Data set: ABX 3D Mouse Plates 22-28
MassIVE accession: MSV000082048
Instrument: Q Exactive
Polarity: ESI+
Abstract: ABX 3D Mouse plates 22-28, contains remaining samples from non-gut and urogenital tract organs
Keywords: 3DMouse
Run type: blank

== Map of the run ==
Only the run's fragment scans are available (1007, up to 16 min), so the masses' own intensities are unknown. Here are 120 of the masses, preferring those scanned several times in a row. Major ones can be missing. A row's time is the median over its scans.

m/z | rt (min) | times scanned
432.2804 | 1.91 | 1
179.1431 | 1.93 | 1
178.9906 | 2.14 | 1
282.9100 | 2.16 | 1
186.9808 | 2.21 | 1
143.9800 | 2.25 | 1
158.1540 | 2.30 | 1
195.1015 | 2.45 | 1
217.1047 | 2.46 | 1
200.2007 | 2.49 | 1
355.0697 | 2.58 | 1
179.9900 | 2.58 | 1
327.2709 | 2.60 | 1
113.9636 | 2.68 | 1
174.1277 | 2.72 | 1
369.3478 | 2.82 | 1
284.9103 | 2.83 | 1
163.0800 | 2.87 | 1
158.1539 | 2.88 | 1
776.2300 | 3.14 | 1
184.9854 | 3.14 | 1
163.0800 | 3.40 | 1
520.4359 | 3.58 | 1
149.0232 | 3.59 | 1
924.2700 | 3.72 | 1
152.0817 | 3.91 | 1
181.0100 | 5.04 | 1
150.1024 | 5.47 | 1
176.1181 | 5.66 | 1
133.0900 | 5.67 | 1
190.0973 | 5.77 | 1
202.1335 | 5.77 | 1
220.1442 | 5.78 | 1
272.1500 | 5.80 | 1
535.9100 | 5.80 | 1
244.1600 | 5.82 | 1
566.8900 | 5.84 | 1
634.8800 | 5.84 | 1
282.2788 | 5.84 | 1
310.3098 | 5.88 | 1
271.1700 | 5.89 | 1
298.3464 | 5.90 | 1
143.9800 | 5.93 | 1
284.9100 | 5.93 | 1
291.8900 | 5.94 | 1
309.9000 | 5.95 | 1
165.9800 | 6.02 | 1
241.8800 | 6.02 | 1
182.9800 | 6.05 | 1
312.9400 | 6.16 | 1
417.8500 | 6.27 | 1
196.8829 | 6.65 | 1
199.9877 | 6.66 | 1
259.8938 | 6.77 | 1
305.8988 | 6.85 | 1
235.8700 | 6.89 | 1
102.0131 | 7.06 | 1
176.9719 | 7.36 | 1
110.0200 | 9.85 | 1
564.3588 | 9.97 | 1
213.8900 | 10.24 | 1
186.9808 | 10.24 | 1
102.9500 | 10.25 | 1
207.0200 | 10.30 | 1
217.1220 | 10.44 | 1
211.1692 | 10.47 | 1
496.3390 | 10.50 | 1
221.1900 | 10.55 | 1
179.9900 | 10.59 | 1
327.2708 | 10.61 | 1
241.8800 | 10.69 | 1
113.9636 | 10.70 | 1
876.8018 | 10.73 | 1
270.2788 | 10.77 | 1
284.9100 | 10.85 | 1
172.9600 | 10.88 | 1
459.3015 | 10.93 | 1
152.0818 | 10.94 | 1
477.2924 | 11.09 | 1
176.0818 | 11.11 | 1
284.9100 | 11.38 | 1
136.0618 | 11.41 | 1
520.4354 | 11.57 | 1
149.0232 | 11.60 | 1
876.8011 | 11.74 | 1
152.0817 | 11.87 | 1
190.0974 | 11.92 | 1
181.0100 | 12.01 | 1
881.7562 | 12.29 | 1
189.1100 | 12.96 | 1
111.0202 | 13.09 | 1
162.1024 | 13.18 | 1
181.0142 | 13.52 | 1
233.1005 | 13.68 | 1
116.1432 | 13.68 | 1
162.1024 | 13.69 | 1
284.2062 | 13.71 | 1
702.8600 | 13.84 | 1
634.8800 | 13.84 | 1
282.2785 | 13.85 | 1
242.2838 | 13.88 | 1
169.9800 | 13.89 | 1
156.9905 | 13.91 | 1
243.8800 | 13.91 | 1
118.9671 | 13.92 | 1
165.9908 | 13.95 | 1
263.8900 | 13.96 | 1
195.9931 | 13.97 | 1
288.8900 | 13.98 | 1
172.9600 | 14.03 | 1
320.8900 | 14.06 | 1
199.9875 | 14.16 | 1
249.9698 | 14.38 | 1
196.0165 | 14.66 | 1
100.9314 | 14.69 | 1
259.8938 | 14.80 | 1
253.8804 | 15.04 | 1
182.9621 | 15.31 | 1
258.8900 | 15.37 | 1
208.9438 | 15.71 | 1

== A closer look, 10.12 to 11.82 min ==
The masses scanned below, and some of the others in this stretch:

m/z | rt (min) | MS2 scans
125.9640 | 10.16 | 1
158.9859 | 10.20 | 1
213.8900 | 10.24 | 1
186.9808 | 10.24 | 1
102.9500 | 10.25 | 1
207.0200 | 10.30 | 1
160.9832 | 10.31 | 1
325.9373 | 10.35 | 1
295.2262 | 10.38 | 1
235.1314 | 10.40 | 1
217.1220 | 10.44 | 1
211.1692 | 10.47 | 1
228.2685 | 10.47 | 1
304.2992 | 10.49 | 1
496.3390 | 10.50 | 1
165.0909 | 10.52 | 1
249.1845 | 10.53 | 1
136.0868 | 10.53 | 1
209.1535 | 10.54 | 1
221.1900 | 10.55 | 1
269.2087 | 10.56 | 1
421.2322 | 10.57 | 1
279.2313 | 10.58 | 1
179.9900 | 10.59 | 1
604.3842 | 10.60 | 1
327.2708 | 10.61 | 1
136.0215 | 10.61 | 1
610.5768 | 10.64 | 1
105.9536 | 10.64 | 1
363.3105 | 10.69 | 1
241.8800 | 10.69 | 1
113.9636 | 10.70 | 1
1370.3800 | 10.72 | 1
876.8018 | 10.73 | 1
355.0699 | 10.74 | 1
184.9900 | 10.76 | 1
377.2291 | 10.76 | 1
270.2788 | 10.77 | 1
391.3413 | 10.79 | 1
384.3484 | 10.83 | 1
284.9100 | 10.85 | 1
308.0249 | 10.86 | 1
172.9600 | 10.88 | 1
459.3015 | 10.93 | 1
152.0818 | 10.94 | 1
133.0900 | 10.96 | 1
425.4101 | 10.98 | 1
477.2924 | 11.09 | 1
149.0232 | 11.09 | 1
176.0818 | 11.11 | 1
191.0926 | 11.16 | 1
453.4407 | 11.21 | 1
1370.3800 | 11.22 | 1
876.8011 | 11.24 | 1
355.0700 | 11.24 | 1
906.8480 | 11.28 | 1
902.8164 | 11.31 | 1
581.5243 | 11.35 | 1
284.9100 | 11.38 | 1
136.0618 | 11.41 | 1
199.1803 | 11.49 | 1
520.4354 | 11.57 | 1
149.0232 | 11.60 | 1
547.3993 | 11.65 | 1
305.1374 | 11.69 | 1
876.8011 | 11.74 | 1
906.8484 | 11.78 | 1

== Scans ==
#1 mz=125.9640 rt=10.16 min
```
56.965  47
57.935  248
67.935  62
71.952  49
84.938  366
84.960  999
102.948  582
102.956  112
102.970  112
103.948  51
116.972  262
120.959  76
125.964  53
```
Likely inorganic or metal-containing ion. Confidence 0.80.

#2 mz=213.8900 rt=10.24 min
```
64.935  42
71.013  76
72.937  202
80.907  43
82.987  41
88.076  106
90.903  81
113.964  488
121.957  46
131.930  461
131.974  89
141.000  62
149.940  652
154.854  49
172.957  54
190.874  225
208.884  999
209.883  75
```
Likely inorganic or metal-containing ion. Confidence 0.80.

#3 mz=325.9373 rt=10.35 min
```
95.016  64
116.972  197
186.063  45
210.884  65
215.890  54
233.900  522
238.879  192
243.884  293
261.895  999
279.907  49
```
Likely inorganic or metal-containing ion. Confidence 0.80.

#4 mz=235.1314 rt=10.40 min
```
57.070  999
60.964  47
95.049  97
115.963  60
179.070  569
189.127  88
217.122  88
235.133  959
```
Composition C14H19O3+; not identified further. Confidence 1.00.
Annotated peaks:
- m/z 235.133 C14H19O3+ precursor
- m/z 217.122 C14H17O2+ (H2O lost)
- m/z 189.127 C13H17O+ (CH2O2 lost)
- m/z 179.070 C10H11O3+ (C4H8 lost)
- m/z 95.049 C6H7O+ (C8H12O2 lost)
- m/z 57.070 C4H9+ (C10H10O3 lost)

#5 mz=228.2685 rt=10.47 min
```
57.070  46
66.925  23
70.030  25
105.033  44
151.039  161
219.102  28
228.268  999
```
Composition C15H34N+; not identified further.

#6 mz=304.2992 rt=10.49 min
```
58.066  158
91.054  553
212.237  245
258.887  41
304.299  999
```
[M]+ of C21H38N: Benzododecinium, CCCCCCCCCCCC[N+](C)(C)Cc1ccccc1, or an isomer much like it. Confidence 0.95. Class: Benzene and substituted derivatives.
Annotated peaks:
- m/z 304.299 C21H38N+ precursor
- m/z 212.237 C14H30N+ (C7H8 lost)
- m/z 91.054 C7H7+
- m/z 58.066 C3H8N+
Structure candidates for C21H38N [M]+, most likely first:
- Benzododecinium, CCCCCCCCCCCC[N+](C)(C)Cc1ccccc1, p=48%
- other, p=52%

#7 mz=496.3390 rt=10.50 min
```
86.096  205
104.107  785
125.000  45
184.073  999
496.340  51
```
Lipid: LPC 16:0 (C24H50NO7P, [M+H]+). The spectrum gives chain length, not branching or attachment site.
Annotated peaks:
- m/z 496.340 C24H51NO7P+ precursor
- m/z 184.073 C5H15NO4P+
- m/z 125.000 C2H6O4P+
- m/z 104.107 C5H14NO+
- m/z 86.096 C5H12N+

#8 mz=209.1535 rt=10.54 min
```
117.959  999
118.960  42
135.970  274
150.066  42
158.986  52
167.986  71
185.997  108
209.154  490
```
Ion formula probably C13H21O2+. A better scan would help confirm this. Much of the strong signal is not assigned to this ion.

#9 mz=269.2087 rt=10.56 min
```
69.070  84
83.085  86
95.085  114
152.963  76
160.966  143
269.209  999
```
Ion formula probably C14H30NaO3+. Confidence 0.53.
Annotated peaks:
- m/z 269.209 C14H30NaO3+ precursor
- m/z 95.085 C7H11+
- m/z 83.085 C6H11+
- m/z 69.070 C5H9+
Structure candidates for C14H30O3 [M+Na]+, most likely first:
- Hydroxycitronellal diethyl acetal, CCOC(CC(C)CCCC(C)(C)O)OCC, p=41%
- other, p=59%

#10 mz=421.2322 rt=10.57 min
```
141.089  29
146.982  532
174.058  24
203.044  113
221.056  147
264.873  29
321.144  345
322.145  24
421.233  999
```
C18H39NaO7P+; most likely C18H39O7P as [M+Na]+. No structure assigned. Confidence 1.00. Class: Organic phosphoric acids and derivatives.
Annotated peaks:
- m/z 421.233 C18H39NaO7P+ precursor
- m/z 321.144 C12H27NaO6P+ (C6H12O lost)
- m/z 221.056 C6H15NaO5P+
- m/z 203.044 C6H13NaO4P+
- m/z 146.982 C2H5NaO4P+
- m/z 141.089 C6H14NaO2+

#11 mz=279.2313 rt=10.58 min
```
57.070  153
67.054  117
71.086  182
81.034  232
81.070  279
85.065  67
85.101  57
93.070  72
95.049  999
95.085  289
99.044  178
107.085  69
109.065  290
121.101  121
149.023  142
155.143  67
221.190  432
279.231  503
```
Composition C18H31O2+; not identified further. Confidence 0.99.
Annotated peaks:
- m/z 279.231 C18H31O2+ precursor
- m/z 221.190 C15H25O+ (C3H6O lost)
- m/z 155.143 C10H19O+ (C8H12O lost)
- m/z 121.101 C9H13+ (C9H18O2 lost)
- m/z 109.065 C7H9O+ (C11H22O lost)
- m/z 107.085 C8H11+ (C10H20O2 lost)
- m/z 99.044 C5H7O2+ (C13H24 lost)
- m/z 95.085 C7H11+ (C11H20O2 lost)
- m/z 95.049 C6H7O+ (C12H24O lost)
- m/z 93.070 C7H9+ (C11H22O2 lost)
- m/z 85.101 C6H13+ (C12H18O2 lost)
- m/z 85.065 C5H9O+ (C13H22O lost)
- m/z 81.070 C6H9+ (C12H22O2 lost)
- m/z 81.034 C5H5O+ (C13H26O lost)
- m/z 71.086 C5H11+
- m/z 67.054 C5H7+
- m/z 57.070 C4H9+

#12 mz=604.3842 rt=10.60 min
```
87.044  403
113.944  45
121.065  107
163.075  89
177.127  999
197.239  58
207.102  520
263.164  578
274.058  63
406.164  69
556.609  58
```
[M+NH4]+ of C34H50O8: Cc1cc(CCC(=O)OCCOCCOCCOC(=O)CCc2cc(C)c(O)c(C(C)(C)C)c2)cc(C(C)(C)C)c1O, or an isomer much like it. Confidence 0.93. Class: Benzene and substituted derivatives.
Annotated peaks:
- m/z 263.164 C16H23O3+
- m/z 207.102 C12H15O3+
- m/z 177.127 C12H17O+
- m/z 163.075 C10H11O2+
- m/z 121.065 C8H9O+
- m/z 87.044 C4H7O2+
Structure candidates for C34H50O8 [M+NH4]+, most likely first:
- Cc1cc(CCC(=O)OCCOCCOCCOC(=O)CCc2cc(C)c(O)c(C(C)(C)C)c2)cc(C(C)(C)C)c1O, p=42%
- other, p=58%

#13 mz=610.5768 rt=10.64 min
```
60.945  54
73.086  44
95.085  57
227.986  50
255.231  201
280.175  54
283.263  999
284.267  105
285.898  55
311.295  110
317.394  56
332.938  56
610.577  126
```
Ion formula probably C38H76NO4+. Confidence 0.82.
Annotated peaks:
- m/z 610.577 C38H76NO4+ precursor
- m/z 311.295 C20H39O2+
- m/z 283.263 C18H35O2+
- m/z 255.231 C16H31O2+
- m/z 95.085 C7H11+
Structure candidates for C38H76NO4 [M]+, most likely first:
- bis(2-hexadecanoyloxyethyl)-dimethylazanium, CCCCCCCCCCCCCCCC(=O)OCC[N+](C)(C)CCOC(=O)CCCCCCCCCCCCCCC, p=36%
- other, p=64%

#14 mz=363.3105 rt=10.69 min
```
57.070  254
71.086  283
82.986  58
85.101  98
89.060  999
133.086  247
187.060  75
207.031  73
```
[M+H]+ of C20H42O5; probably 3,6,9,12-Tetraoxatetracosan-1-ol, CCCCCCCCCCCCOCCOCCOCCOCCO or a near isomer. Confidence 0.75. Class: Organooxygen compounds.
Annotated peaks:
- m/z 85.101 C6H13+
- m/z 71.086 C5H11+
- m/z 57.070 C4H9+

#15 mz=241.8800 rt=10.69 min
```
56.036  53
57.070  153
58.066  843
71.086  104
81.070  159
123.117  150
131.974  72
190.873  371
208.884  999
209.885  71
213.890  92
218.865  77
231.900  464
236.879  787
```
Likely inorganic or metal-containing ion. A better scan would help confirm this. Confidence 0.77.

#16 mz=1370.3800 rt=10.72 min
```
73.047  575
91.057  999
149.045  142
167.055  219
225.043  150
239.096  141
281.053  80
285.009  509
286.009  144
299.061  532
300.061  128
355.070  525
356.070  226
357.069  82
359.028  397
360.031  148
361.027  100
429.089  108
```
Likely siloxane background ion. Confidence 0.95.

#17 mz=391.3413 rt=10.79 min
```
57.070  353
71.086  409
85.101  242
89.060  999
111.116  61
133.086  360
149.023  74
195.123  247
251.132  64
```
C22H47O5+; most likely C22H46O5 as [M+H]+. No structure assigned. Confidence 0.99. Class: Organooxygen compounds.
Annotated peaks:
- m/z 195.123 C8H19O5+ (C14H28 lost)
- m/z 111.116 C8H15+
- m/z 85.101 C6H13+
- m/z 71.086 C5H11+
- m/z 57.070 C4H9+
Structure candidates for C22H46O5 [M+H]+, most likely first:
- 2-[2-[2-(2-tetradecoxyethoxy)ethoxy]ethoxy]ethanol, CCCCCCCCCCCCCCOCCOCCOCCOCCO, p=54%
- other, p=46%

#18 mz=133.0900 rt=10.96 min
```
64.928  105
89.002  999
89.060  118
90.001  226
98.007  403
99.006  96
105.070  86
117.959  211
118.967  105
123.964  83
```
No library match. Formula: undetermined.

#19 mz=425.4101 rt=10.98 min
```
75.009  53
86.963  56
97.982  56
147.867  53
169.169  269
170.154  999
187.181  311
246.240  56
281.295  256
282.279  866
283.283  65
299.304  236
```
C26H53N2O2+; most likely C26H52N2O2 as [M+H]+. No structure assigned. Confidence 0.99.
Annotated peaks:
- m/z 299.304 C18H39N2O+ (C8H14O lost)
- m/z 282.279 C18H36NO+ (C8H17NO lost)
- m/z 281.295 C18H37N2+ (C8H16O2 lost)
- m/z 187.181 C10H23N2O+
- m/z 170.154 C10H20NO+
- m/z 169.169 C10H21N2+
Structure candidates for C26H52N2O2 [M+H]+, most likely first:
- CCCCCCCCCCCCCCCC(=O)NCCNC(=O)CCCCCCC (in silico), p=20%
- other, p=80%

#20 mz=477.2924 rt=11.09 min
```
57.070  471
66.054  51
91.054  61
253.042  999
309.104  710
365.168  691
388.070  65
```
Ion formula probably C28H43FO3P+. Confidence 0.62.
Annotated peaks:
- m/z 365.168 C20H27FO3P+ (C8H16 lost)
- m/z 309.104 C16H19FO3P+ (C12H24 lost)
- m/z 91.054 C7H7+
- m/z 57.070 C4H9+
Structure candidates for C28H42FO3P [M+H]+, most likely first:
- CC(C)(C)c1ccc(OP(=O)(F)Oc2ccc(C(C)(C)C)cc2C(C)(C)C)c(C(C)(C)C)c1, p=49%
- other, p=51%

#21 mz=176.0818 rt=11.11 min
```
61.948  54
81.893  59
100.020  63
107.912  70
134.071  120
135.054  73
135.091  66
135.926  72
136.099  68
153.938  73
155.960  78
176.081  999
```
Ion formula probably C9H10N3O+. This spectrum alone may not be enough to confirm it.

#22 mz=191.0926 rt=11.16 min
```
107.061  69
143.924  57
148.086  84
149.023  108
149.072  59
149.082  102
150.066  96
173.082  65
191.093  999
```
Composition C9H11N4O+; not identified further. Confidence 1.00.
Annotated peaks:
- m/z 191.093 C9H11N4O+ precursor
- m/z 173.082 C9H9N4+ (H2O lost)
- m/z 150.066 C7H8N3O+ (C2H3N lost)
- m/z 149.082 C7H9N4+ (C2H2O lost)
- m/z 149.072 C8H9N2O+ (CH2N2 lost)
- m/z 148.086 C8H10N3+ (HNCO lost)
- m/z 107.061 C6H7N2+ (C3H4N2O lost)

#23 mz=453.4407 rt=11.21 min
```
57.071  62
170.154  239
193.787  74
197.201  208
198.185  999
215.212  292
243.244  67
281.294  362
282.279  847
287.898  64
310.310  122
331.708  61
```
C28H57N2O2+; most likely C28H56N2O2 as [M+H]+. No structure assigned. Confidence 0.97.
Annotated peaks:
- m/z 310.310 C20H40NO+ (C8H17NO lost)
- m/z 282.279 C18H36NO+ (C10H21NO lost)
- m/z 281.294 C18H37N2+ (C10H20O2 lost)
- m/z 243.244 C14H31N2O+
- m/z 215.212 C12H27N2O+
- m/z 198.185 C12H24NO+
- m/z 197.201 C12H25N2+
- m/z 170.154 C10H20NO+
- m/z 57.071 C4H9+
Structure candidates for C28H56N2O2 [M+H]+, most likely first:
- CCCCCCCCCCCCCCCC(=O)NCCNC(=O)CCCCCCCCC (in silico), p=21%
- other, p=79%

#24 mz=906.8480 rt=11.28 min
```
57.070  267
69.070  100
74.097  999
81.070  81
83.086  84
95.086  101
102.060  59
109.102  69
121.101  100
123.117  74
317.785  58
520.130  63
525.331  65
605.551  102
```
Composition C57H112NO6+; not identified further. Confidence 1.00. Class: Glycerolipids.
Annotated peaks:
- m/z 605.551 C39H73O4+
- m/z 123.117 C9H15+
- m/z 121.101 C9H13+
- m/z 109.102 C8H13+
- m/z 95.086 C7H11+
- m/z 83.086 C6H11+
- m/z 81.070 C6H9+
- m/z 69.070 C5H9+
- m/z 57.070 C4H9+

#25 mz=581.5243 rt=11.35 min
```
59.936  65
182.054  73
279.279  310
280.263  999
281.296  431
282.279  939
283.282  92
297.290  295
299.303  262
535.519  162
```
Ion formula probably C35H69N2O4+. Confidence 0.72.
Annotated peaks:
- m/z 535.519 C34H67N2O2+ (CH2O2 lost)
- m/z 297.290 C18H37N2O+
- m/z 282.279 C18H36NO+
- m/z 281.296 C18H37N2+
- m/z 280.263 C18H34NO+
- m/z 279.279 C18H35N2+

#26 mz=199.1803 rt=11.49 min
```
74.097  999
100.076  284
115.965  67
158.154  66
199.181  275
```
C11H23N2O+; most likely C11H22N2O as [M+H]+. No structure assigned. Confidence 0.83.
Annotated peaks:
- m/z 199.181 C11H23N2O+ precursor
- m/z 158.154 C9H20NO+ (C2H3N lost)
- m/z 100.076 C5H10NO+ (C6H13N lost)
- m/z 74.097 C4H12N+ (C7H11NO lost)
Structure candidates for C11H22N2O [M+H]+, most likely first:
- 3-cyclohexyl-1,1-diethylurea, CCN(CC)C(=O)NC1CCCCC1, p=19%
- other, p=81%

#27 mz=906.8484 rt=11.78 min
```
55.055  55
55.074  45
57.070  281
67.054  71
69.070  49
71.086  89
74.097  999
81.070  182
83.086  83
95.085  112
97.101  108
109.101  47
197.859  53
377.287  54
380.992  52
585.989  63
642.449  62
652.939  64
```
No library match. Formula: undetermined.

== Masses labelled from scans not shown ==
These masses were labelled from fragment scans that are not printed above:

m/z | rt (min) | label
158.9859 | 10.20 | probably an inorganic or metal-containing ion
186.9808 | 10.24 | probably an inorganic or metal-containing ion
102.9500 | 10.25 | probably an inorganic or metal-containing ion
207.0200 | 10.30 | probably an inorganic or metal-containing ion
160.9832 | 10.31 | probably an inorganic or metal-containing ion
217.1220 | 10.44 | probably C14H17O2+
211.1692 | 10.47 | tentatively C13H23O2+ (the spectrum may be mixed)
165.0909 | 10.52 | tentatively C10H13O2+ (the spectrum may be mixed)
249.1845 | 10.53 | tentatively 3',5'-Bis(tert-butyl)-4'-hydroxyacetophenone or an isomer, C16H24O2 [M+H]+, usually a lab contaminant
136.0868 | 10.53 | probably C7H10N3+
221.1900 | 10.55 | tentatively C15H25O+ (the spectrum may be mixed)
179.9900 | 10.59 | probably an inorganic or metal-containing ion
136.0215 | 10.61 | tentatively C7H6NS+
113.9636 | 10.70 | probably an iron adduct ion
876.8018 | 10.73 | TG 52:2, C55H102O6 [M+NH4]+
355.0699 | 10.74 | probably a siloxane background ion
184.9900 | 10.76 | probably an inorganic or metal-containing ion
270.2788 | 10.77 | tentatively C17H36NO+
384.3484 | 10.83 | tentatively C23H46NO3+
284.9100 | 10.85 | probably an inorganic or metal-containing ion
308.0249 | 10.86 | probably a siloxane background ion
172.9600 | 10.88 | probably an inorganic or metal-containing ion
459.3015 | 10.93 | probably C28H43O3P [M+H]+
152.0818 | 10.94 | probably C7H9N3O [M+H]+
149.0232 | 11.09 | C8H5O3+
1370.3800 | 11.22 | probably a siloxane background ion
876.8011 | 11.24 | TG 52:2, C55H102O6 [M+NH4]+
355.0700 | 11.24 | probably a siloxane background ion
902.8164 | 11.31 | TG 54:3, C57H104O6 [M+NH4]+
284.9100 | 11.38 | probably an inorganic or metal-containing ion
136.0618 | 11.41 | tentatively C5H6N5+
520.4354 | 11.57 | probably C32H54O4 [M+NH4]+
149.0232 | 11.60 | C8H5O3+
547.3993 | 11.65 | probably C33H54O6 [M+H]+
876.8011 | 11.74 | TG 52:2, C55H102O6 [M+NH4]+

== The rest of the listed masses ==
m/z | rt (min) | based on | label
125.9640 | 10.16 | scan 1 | probably an inorganic or metal-containing ion
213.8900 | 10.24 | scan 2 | probably an inorganic or metal-containing ion
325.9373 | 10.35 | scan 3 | probably an inorganic or metal-containing ion
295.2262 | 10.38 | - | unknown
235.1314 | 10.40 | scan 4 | C14H19O3+
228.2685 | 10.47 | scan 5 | probably C15H34N+
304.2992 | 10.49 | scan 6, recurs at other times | Benzododecinium or an isomer, C21H38N [M]+, usually a lab contaminant (perhaps background, or a peak's tail)
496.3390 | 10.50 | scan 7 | LPC 16:0, C24H50NO7P [M+H]+
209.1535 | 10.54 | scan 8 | tentatively C13H21O2+ (the spectrum may be mixed)
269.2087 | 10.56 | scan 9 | tentatively C14H30NaO3+
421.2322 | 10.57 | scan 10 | probably C18H39O7P [M+Na]+
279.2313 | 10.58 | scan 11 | C18H31O2+
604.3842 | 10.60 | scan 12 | Cc1cc(CCC(=O)OCCOCCOCCOC(=O)CCc2cc(C)c(O)c(C(C)(C)C)c2)cc(C(C)(C)C)c1O or an isomer, C34H50O8 [M+NH4]+, usually a lab contaminant
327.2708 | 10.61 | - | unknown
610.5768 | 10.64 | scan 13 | tentatively C38H76NO4+
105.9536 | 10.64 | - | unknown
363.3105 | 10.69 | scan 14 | likely 3,6,9,12-Tetraoxatetracosan-1-ol or an isomer, C20H42O5 [M+H]+, usually a lab contaminant
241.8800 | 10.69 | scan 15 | probably an inorganic or metal-containing ion
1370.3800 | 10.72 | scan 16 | probably a siloxane background ion
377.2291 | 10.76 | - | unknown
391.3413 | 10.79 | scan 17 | probably C22H46O5 [M+H]+
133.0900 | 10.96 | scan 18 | unknown
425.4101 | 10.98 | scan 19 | probably C26H52N2O2 [M+H]+
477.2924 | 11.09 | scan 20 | tentatively C28H43FO3P+
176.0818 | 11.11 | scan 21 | tentatively C9H10N3O+
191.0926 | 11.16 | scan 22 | C9H11N4O+
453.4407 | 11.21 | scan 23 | probably C28H56N2O2 [M+H]+
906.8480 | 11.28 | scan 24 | C57H112NO6+
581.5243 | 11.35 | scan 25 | tentatively C35H69N2O4+
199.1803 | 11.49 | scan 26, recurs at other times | probably C11H22N2O [M+H]+ (perhaps background, or a peak's tail)
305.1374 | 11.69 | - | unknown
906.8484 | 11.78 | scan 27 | unknown